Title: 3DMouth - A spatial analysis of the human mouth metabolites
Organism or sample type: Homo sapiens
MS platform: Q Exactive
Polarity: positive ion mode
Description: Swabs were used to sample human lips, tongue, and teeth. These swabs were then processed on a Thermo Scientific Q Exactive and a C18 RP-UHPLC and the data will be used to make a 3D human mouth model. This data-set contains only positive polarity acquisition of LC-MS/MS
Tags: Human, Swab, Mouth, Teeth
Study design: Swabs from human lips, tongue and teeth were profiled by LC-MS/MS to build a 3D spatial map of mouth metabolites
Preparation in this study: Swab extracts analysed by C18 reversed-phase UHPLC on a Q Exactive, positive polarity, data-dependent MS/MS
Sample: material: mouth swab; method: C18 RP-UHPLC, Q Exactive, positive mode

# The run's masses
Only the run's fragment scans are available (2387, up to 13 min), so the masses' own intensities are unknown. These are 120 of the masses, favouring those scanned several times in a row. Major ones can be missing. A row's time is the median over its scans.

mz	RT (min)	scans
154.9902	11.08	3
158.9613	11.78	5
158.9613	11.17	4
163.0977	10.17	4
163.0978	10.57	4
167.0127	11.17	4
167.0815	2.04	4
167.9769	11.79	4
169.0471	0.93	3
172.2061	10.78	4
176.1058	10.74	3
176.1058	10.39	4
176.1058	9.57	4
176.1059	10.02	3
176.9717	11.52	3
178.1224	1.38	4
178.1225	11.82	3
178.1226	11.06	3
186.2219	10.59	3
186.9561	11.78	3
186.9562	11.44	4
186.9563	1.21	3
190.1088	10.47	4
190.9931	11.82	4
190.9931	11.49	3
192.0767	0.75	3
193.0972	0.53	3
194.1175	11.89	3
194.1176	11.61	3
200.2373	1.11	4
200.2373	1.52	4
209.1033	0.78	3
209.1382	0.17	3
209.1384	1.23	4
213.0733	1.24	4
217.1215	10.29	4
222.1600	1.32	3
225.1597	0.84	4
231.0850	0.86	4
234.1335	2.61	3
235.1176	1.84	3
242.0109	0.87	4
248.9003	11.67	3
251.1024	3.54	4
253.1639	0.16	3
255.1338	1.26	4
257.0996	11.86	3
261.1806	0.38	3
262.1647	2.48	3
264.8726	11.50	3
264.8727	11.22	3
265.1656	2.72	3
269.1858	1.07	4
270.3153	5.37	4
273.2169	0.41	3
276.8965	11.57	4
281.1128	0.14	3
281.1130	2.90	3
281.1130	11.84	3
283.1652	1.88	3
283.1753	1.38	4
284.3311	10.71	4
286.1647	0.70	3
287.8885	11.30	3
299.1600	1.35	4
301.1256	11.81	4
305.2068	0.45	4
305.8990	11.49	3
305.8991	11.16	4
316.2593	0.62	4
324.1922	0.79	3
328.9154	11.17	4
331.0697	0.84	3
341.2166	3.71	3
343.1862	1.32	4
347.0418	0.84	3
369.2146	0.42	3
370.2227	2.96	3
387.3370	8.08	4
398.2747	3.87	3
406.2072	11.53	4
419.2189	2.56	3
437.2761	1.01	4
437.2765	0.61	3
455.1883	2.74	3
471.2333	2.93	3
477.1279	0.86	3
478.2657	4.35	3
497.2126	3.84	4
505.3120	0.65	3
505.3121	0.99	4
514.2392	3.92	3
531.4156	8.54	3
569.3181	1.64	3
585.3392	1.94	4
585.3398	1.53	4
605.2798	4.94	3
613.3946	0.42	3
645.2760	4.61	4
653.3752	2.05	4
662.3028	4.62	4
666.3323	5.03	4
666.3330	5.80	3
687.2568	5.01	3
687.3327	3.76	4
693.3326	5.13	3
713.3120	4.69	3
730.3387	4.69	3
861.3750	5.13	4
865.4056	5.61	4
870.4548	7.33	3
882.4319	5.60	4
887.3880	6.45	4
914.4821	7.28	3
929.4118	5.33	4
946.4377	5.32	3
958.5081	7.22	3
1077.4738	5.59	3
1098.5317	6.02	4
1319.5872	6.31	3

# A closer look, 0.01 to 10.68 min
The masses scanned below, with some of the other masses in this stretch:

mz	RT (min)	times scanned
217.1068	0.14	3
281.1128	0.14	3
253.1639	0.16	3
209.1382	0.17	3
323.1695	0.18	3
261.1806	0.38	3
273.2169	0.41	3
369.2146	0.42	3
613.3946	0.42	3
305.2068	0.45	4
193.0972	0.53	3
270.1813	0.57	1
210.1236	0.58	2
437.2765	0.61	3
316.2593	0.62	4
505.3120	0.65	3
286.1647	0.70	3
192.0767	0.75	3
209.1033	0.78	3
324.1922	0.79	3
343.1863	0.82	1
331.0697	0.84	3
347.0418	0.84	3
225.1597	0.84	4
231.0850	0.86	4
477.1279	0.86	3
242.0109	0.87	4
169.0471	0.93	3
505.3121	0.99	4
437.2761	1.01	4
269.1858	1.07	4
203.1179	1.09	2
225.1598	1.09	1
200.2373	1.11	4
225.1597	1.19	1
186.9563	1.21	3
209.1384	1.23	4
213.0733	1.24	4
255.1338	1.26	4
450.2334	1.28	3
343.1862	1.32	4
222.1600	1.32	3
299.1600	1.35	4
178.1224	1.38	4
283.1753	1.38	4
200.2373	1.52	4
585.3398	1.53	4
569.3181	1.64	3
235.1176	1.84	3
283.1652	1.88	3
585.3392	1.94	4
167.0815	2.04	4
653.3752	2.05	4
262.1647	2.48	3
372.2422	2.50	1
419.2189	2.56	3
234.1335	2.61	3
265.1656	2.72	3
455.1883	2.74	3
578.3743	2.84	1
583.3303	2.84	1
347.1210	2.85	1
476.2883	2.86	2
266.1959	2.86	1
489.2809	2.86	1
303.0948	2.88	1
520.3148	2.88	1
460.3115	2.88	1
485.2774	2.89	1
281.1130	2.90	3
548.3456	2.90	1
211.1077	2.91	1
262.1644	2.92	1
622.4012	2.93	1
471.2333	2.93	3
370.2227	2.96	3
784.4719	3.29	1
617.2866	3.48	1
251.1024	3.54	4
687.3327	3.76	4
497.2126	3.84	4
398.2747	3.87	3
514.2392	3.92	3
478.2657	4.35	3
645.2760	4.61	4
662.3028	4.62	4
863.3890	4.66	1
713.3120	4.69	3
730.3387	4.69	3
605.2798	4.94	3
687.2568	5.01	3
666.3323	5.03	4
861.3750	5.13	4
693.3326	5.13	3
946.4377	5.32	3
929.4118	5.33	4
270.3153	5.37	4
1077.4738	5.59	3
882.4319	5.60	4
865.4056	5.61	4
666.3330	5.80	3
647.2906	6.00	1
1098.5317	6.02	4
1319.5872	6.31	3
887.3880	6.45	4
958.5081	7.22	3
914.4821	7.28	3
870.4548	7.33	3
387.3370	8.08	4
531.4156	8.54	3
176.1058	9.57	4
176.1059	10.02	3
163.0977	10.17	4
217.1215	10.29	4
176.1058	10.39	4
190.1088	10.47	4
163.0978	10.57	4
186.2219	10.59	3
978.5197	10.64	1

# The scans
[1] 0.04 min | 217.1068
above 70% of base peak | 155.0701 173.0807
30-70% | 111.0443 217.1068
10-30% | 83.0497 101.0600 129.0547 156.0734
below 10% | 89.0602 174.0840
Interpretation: The ion is C10H17O5+. May be an in-source fragment.

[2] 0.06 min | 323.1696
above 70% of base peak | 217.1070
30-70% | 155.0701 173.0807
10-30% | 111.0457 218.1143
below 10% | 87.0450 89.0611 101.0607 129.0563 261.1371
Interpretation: The ion is C14H27O8+. Likely class: Fatty Acyls.

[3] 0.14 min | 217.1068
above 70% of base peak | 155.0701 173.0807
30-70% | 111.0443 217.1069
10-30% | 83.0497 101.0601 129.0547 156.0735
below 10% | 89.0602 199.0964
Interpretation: The ion is C10H17O5+. May be an in-source fragment.

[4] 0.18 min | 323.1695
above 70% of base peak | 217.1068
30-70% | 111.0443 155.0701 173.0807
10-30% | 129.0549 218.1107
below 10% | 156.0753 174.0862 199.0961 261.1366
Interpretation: The ion is C14H27O8+. Likely class: Fatty Acyls.

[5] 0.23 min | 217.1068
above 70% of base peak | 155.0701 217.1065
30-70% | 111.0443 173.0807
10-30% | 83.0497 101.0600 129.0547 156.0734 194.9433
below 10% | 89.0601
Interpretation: The ion is C10H17O5+.

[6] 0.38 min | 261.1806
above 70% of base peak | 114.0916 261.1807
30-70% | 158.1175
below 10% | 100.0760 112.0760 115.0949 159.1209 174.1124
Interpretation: Ion C12H25N2O4+, likely [M+H]+ of C12H24N2O4; structure open.
Chance of each structure for C12H24N2O4 [M+H]+: [O-][N+]1(CCOCCN2CCOCC2)CCOCC1 (in silico), p=0.12; none of these, p=0.88

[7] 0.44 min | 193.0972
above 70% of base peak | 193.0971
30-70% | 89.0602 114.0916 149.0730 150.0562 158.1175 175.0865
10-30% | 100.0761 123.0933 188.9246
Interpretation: Ion formula probably C10H13N2O2+.

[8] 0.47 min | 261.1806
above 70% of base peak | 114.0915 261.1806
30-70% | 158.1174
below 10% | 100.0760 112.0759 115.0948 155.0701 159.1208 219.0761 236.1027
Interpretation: Ion C12H25N2O4+, likely [M+H]+ of C12H24N2O4; structure open.
Chance of each structure for C12H24N2O4 [M+H]+: [O-][N+]1(CCOCCN2CCOCC2)CCOCC1 (in silico), p=0.12; none of these, p=0.88

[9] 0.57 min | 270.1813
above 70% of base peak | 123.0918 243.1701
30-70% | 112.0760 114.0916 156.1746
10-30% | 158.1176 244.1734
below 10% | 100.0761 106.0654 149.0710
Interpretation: Losses from the precursor: HCN to 243.1701. Ion formula probably C13H24N3O3+.

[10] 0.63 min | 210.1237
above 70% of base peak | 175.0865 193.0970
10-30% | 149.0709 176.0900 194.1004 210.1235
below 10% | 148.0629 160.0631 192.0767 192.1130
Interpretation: The ion is C10H16N3O2+.

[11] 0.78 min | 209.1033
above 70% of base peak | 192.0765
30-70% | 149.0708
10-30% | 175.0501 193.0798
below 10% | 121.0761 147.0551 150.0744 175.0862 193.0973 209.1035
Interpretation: The ion is C9H13N4O2+.
Chance of each structure: [3-(carbamoylamino)-4-methylphenyl]urea, Cc1ccc(NC(N)=O)cc1NC(N)=O as [M+H]+, p=0.19; [3-(carbamoylamino)-2-methylphenyl]urea, Cc1c(NC(N)=O)cccc1NC(N)=O as [M+H]+, p=0.06; (3-isocyanato-4-methylphenyl)urea, Cc1ccc(NC(N)=O)cc1N=C=O as [M+NH4]+, p=0.05; none of these, p=0.70

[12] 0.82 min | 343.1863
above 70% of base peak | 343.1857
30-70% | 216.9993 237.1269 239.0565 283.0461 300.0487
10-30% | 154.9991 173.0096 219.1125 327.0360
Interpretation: Formula: undetermined. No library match.

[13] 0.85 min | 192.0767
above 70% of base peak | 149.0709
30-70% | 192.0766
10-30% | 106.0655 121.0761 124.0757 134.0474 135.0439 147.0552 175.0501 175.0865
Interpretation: The ion is C9H10N3O2+.

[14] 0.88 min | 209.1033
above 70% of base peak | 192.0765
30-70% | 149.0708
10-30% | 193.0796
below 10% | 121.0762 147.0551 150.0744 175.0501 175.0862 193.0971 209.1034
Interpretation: The ion is C9H13N4O2+.
Chance of each structure: [3-(carbamoylamino)-4-methylphenyl]urea, Cc1ccc(NC(N)=O)cc1NC(N)=O as [M+H]+, p=0.19; [3-(carbamoylamino)-2-methylphenyl]urea, Cc1c(NC(N)=O)cccc1NC(N)=O as [M+H]+, p=0.06; (3-isocyanato-4-methylphenyl)urea, Cc1ccc(NC(N)=O)cc1N=C=O as [M+NH4]+, p=0.05; none of these, p=0.70

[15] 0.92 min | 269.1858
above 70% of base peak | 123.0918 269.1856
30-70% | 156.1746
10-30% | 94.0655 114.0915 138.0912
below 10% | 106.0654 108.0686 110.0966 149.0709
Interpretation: The ion is C14H25N2O3+.

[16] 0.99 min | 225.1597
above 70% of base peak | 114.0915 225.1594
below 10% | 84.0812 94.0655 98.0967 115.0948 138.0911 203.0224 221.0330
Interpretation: Ion C12H21N2O2+, likely [M+H]+ of C12H20N2O2; structure open.

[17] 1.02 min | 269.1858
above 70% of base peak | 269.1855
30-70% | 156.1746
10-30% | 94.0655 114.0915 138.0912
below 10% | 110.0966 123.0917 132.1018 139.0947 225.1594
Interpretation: The ion is C14H25N2O3+.

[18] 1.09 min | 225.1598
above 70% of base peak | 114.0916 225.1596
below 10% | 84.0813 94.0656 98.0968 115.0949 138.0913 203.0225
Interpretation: Ion C12H21N2O2+, likely [M+H]+ of C12H20N2O2; structure open.

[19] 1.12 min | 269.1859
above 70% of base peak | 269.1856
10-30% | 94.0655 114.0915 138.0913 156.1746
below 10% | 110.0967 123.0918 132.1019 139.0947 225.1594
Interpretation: The ion is C14H25N2O3+.

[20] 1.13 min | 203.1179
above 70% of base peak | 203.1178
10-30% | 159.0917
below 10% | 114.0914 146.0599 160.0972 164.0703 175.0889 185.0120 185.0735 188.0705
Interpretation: The ion is C12H15N2O+.

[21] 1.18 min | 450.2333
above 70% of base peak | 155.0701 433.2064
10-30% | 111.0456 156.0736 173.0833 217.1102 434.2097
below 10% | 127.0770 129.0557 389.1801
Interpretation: The ion is C20H36NO10+. Likely class: Carboxylic acids and derivatives.

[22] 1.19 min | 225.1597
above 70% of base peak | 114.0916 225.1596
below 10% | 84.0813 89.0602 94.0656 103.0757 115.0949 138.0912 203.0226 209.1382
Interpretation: Ion C12H21N2O2+, likely [M+H]+ of C12H20N2O2; structure open.

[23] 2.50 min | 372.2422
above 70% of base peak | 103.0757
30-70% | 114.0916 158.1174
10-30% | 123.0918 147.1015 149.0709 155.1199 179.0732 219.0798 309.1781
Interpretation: Formula: undetermined. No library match.

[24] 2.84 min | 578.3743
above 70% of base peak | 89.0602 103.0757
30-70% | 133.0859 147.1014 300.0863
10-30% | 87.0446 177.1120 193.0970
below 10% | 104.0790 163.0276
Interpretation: Tentatively COCCOCCOCCOCCOCCOCCOCCOCCOCCOCCOCCOCCO (C25H52O13, [M+NH4]+).
Chance of each structure for C25H52O13 [M+NH4]+: COCCOCCOCCOCCOCCOCCOCCOCCOCCOCCOCCOCCO, p=0.70; none of these, p=0.30

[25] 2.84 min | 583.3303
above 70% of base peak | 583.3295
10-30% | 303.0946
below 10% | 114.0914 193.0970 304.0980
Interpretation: Appears at about the same time as scan 24, and together they fit one molecule, C25H52O13, as [M+NH4]+ there and [M+Na]+ here. Tentatively COCCOCCOCCOCCOCCOCCOCCOCCOCCOCCOCCOCCO (C25H52O13, [M+Na]+). Likely class: Organooxygen compounds. This ion alone may not settle the call.

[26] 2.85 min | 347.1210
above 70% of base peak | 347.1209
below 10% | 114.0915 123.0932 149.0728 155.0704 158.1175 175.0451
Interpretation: Fragments with one fitting formula: 123.0932 C7H11N2+. Formula candidates: C12H19N4O8+, score 0.09. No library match.

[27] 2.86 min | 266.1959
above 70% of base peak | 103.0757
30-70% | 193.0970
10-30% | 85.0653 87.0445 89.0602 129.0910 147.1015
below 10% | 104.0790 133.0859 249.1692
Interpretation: Ion formula probably C12H28NO5+.
Chance of each structure for C12H24O5 [M+NH4]+: 3-[2-[2-[2-(2-methoxyethoxy)ethoxy]ethoxy]ethoxy]prop-1-ene, C=CCOCCOCCOCCOCCOC, p=0.28; none of these, p=0.72

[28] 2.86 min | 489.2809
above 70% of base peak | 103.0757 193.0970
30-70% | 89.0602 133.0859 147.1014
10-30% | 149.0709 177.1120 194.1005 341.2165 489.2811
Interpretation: Ion C23H41N2O9+, likely [M+H]+ of C23H40N2O9; structure open.

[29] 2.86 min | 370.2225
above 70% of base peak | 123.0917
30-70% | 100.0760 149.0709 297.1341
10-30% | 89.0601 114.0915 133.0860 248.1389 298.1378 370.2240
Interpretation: Ion C20H28N5O2+, likely [M+H]+ of C20H27N5O2; structure open.

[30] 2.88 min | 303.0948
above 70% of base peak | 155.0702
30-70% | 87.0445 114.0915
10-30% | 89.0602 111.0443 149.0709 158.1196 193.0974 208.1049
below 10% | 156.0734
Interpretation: Fragments with one fitting formula: 89.0602 C4H9O2+, 87.0445 C4H7O2+. Formula: undetermined. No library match.

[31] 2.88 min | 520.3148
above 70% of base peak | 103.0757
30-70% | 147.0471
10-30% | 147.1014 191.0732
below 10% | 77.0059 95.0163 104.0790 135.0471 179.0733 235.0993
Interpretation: Ion formula probably C22H50NO10S+.

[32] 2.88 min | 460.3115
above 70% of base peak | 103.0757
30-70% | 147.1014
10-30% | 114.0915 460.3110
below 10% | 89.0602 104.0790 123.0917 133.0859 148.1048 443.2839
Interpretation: Tentatively COCCOCCOCCOCCOCCOCCOCCOCCOCCOC (C20H42O10, [M+NH4]+).
Chance of each structure for C20H42O10 [M+NH4]+: COCCOCCOCCOCCOCCOCCOCCOCCOCCOC, p=0.64; none of these, p=0.36

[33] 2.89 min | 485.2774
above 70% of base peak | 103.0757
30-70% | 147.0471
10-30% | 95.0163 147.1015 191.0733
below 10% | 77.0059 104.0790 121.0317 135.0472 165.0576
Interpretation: Formula candidates: C22H45O9S+, score 0.33. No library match.

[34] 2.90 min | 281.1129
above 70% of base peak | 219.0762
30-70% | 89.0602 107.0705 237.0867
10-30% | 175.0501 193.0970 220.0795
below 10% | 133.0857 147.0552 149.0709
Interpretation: Fragments with one fitting formula: 107.0705 C4H11O3+, 89.0602 C4H9O2+. Often a marker: 89.0602 (polyethylene glycol unit); isomers are possible. Formula candidates: C13H17N2O5+, score 0.44. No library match.

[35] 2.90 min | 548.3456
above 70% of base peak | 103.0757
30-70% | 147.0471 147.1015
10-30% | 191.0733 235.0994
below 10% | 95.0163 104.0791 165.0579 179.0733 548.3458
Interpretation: Ion formula probably C24H54NO10S+.

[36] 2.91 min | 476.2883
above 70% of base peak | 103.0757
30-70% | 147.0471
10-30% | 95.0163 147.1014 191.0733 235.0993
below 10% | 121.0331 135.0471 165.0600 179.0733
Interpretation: Ion formula probably C20H46NO9S+.

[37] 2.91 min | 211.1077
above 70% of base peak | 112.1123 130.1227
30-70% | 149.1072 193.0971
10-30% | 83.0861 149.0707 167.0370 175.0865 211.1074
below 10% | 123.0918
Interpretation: Losses from the precursor: H2O to 193.0971, 2 H2O to 175.0865. Ion C10H15N2O3+, likely [M+H]+ of C10H14N2O3; structure open.

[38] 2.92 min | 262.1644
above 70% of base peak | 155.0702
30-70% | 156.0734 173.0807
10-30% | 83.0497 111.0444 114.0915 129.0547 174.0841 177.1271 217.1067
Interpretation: Losses from the precursor: C2H7N to 217.1067. Ion formula probably C12H24NO5+. A better scan would help confirm this.

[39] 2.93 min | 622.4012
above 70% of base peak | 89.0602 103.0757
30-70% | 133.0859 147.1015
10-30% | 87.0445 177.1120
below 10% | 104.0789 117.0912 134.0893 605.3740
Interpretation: Tentatively COCCOCCOCCOCCOCCOCCOCCOCCOCCOCCOCCOCCOCCO (C27H56O14, [M+NH4]+). Likely class: Organooxygen compounds.
Chance of each structure for C27H56O14 [M+NH4]+: COCCOCCOCCOCCOCCOCCOCCOCCOCCOCCOCCOCCOCCO, p=0.65; none of these, p=0.35

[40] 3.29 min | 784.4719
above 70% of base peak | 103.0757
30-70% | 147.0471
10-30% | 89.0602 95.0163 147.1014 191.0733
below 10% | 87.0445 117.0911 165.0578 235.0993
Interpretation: Fragments with one fitting formula: 89.0602 C4H9O2+, 87.0445 C4H7O2+. Formula: undetermined. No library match.

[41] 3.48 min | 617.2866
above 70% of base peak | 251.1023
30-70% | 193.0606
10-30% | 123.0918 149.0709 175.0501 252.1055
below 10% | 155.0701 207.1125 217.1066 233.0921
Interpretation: Ion formula probably C30H41N4O10+. Likely class: Benzene and substituted derivatives.

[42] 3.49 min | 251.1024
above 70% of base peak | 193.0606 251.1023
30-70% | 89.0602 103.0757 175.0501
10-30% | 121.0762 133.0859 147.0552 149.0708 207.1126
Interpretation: The ion is C12H15N2O4+.

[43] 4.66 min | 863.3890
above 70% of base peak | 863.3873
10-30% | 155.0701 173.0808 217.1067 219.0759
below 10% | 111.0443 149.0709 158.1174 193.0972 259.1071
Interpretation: Formula: undetermined. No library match.

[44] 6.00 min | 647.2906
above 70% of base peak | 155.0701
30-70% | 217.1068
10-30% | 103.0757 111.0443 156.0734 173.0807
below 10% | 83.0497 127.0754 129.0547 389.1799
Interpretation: Formula candidates: C30H47O15+, score 0.38. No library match.

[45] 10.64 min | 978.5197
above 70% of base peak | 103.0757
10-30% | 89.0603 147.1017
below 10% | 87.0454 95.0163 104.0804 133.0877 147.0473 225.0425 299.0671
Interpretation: Fragments with one fitting formula: 89.0603 C4H9O2+, 87.0454 C4H7O2+. Formula: undetermined. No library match.

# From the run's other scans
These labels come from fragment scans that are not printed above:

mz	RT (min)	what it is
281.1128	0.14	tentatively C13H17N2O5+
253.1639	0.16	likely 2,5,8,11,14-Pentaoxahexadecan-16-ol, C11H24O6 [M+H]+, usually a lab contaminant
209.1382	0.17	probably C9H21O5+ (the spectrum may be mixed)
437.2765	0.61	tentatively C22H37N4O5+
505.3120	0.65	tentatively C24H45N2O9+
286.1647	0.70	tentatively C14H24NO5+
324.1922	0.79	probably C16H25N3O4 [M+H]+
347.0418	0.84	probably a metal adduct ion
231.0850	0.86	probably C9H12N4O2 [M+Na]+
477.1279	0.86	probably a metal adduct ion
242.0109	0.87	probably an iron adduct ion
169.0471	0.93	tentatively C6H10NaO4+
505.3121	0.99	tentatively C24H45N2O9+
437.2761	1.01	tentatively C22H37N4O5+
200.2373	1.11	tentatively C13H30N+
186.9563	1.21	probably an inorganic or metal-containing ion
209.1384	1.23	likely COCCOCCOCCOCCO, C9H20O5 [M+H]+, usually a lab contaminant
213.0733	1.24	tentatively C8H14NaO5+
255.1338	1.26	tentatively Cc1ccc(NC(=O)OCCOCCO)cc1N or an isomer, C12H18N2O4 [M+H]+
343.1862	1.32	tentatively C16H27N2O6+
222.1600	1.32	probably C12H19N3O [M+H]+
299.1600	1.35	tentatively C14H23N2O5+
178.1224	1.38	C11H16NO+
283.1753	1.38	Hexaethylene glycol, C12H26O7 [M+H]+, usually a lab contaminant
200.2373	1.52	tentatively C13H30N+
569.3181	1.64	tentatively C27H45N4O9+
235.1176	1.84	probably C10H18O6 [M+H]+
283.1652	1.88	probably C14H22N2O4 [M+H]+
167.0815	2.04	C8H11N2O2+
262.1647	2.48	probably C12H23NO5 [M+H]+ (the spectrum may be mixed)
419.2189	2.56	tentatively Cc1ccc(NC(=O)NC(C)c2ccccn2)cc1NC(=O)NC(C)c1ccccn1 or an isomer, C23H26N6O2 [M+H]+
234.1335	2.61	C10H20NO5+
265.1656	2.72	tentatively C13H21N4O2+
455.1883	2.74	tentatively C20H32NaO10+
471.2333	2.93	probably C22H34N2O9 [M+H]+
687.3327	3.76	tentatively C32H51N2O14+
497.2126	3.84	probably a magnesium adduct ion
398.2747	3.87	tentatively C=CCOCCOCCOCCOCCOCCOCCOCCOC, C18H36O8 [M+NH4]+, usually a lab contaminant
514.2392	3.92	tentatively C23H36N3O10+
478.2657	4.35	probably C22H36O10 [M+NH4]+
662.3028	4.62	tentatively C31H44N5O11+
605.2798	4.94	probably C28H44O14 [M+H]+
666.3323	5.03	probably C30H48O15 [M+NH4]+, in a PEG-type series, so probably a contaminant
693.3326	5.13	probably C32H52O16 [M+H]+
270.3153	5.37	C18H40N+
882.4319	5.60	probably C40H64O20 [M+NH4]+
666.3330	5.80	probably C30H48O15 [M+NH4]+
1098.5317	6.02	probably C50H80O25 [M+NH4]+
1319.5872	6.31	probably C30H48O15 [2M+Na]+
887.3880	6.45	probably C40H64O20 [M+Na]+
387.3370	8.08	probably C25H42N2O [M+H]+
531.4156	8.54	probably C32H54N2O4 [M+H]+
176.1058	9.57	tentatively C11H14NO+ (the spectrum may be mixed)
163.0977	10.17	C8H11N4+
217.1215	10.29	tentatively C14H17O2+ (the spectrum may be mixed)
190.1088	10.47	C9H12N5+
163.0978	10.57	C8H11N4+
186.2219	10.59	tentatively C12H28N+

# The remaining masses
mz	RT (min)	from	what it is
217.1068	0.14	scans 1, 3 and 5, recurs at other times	C10H17O5+ (perhaps background, or a peak's tail)
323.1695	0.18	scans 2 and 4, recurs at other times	C14H27O8+ (perhaps background, or a peak's tail)
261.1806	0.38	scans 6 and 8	probably C12H24N2O4 [M+H]+
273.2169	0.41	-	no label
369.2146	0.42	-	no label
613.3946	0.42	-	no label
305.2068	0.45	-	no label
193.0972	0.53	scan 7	tentatively C10H13N2O2+
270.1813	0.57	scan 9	tentatively C13H24N3O3+
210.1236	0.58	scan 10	C10H16N3O2+
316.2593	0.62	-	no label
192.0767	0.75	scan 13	C9H10N3O2+
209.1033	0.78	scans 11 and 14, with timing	probably [M+H]+ of the molecule that gives 231.0850 (C9H12N4O2)
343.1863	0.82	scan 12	no label
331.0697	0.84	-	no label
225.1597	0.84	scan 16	probably C12H20N2O2 [M+H]+
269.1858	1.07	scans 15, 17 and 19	C14H25N2O3+
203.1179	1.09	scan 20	C12H15N2O+
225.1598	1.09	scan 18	probably C12H20N2O2 [M+H]+
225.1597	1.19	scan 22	probably C12H20N2O2 [M+H]+
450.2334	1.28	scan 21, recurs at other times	C20H36NO10+ (perhaps background, or a peak's tail)
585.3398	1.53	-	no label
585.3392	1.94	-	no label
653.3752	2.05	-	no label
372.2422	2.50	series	likely an ethoxylated polymer, one of a series with steps of C2H4O
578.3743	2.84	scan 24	tentatively COCCOCCOCCOCCOCCOCCOCCOCCOCCOCCOCCOCCO, C25H52O13 [M+NH4]+, usually a lab contaminant
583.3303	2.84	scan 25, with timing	probably [M+Na]+ of the molecule that gives 578.3743 (tentatively COCCOCCOCCOCCOCCOCCOCCOCCOCCOCCOCCOCCO), usually a lab contaminant
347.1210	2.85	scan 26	no label
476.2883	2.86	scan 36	tentatively C20H46NO9S+, in a PEG-type series, so probably a contaminant
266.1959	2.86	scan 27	tentatively C12H28NO5+, in a PEG-type series, so probably a contaminant
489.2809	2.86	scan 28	probably C23H40N2O9 [M+H]+
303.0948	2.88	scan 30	no label
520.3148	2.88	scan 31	tentatively C22H50NO10S+, in a PEG-type series, so probably a contaminant
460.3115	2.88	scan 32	tentatively COCCOCCOCCOCCOCCOCCOCCOCCOCCOC, C20H42O10 [M+NH4]+, usually a lab contaminant
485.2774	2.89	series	likely an ethoxylated polymer, one of a series with steps of C2H4O
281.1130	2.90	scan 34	no label
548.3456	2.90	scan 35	tentatively C24H54NO10S+, in a PEG-type series, so probably a contaminant
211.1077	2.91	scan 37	probably C10H14N2O3 [M+H]+
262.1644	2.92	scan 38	tentatively C12H24NO5+
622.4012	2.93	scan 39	tentatively COCCOCCOCCOCCOCCOCCOCCOCCOCCOCCOCCOCCOCCO, C27H56O14 [M+NH4]+, usually a lab contaminant
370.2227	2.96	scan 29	probably C20H27N5O2 [M+H]+
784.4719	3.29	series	likely an ethoxylated polymer, one of a series with steps of C2H4O
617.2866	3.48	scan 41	tentatively C30H41N4O10+
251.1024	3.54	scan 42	C12H15N2O4+
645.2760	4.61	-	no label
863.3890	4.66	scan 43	no label
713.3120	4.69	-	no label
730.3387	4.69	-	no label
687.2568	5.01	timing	probably [M+K]+ of the molecule that gives 666.3323 (C30H48O15), in a PEG-type series, so probably a contaminant
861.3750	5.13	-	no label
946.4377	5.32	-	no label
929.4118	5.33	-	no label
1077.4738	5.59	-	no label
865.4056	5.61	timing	probably [M+H]+ of the molecule that gives 882.4319 (C40H64O20)
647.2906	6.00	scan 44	no label
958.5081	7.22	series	likely an ethoxylated polymer, one of a series with steps of C2H4O
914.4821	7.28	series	likely an ethoxylated polymer, one of a series with steps of C2H4O
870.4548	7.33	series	likely an ethoxylated polymer, one of a series with steps of C2H4O
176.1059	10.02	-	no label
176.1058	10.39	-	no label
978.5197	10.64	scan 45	no label

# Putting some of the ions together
- At 0.86 min, 2 masses probably come from one molecule, C9H12N4O2: 231.0850 [M+Na]+ and 209.1033 [M+H]+.
- At 2.84 min, 2 masses probably come from one molecule, tentatively COCCOCCOCCOCCOCCOCCOCCOCCOCCOCCOCCOCCO (C25H52O13), usually a lab contaminant: 578.3743 [M+NH4]+ and 583.3303 [M+Na]+.
- At 5.03 min, 2 masses probably come from one molecule, C30H48O15, in a PEG-type series, so probably a contaminant: 666.3323 [M+NH4]+ and 687.2568 [M+K]+.
- At 5.60 min, 2 masses probably come from one molecule, C40H64O20: 882.4319 [M+NH4]+ and 865.4056 [M+H]+.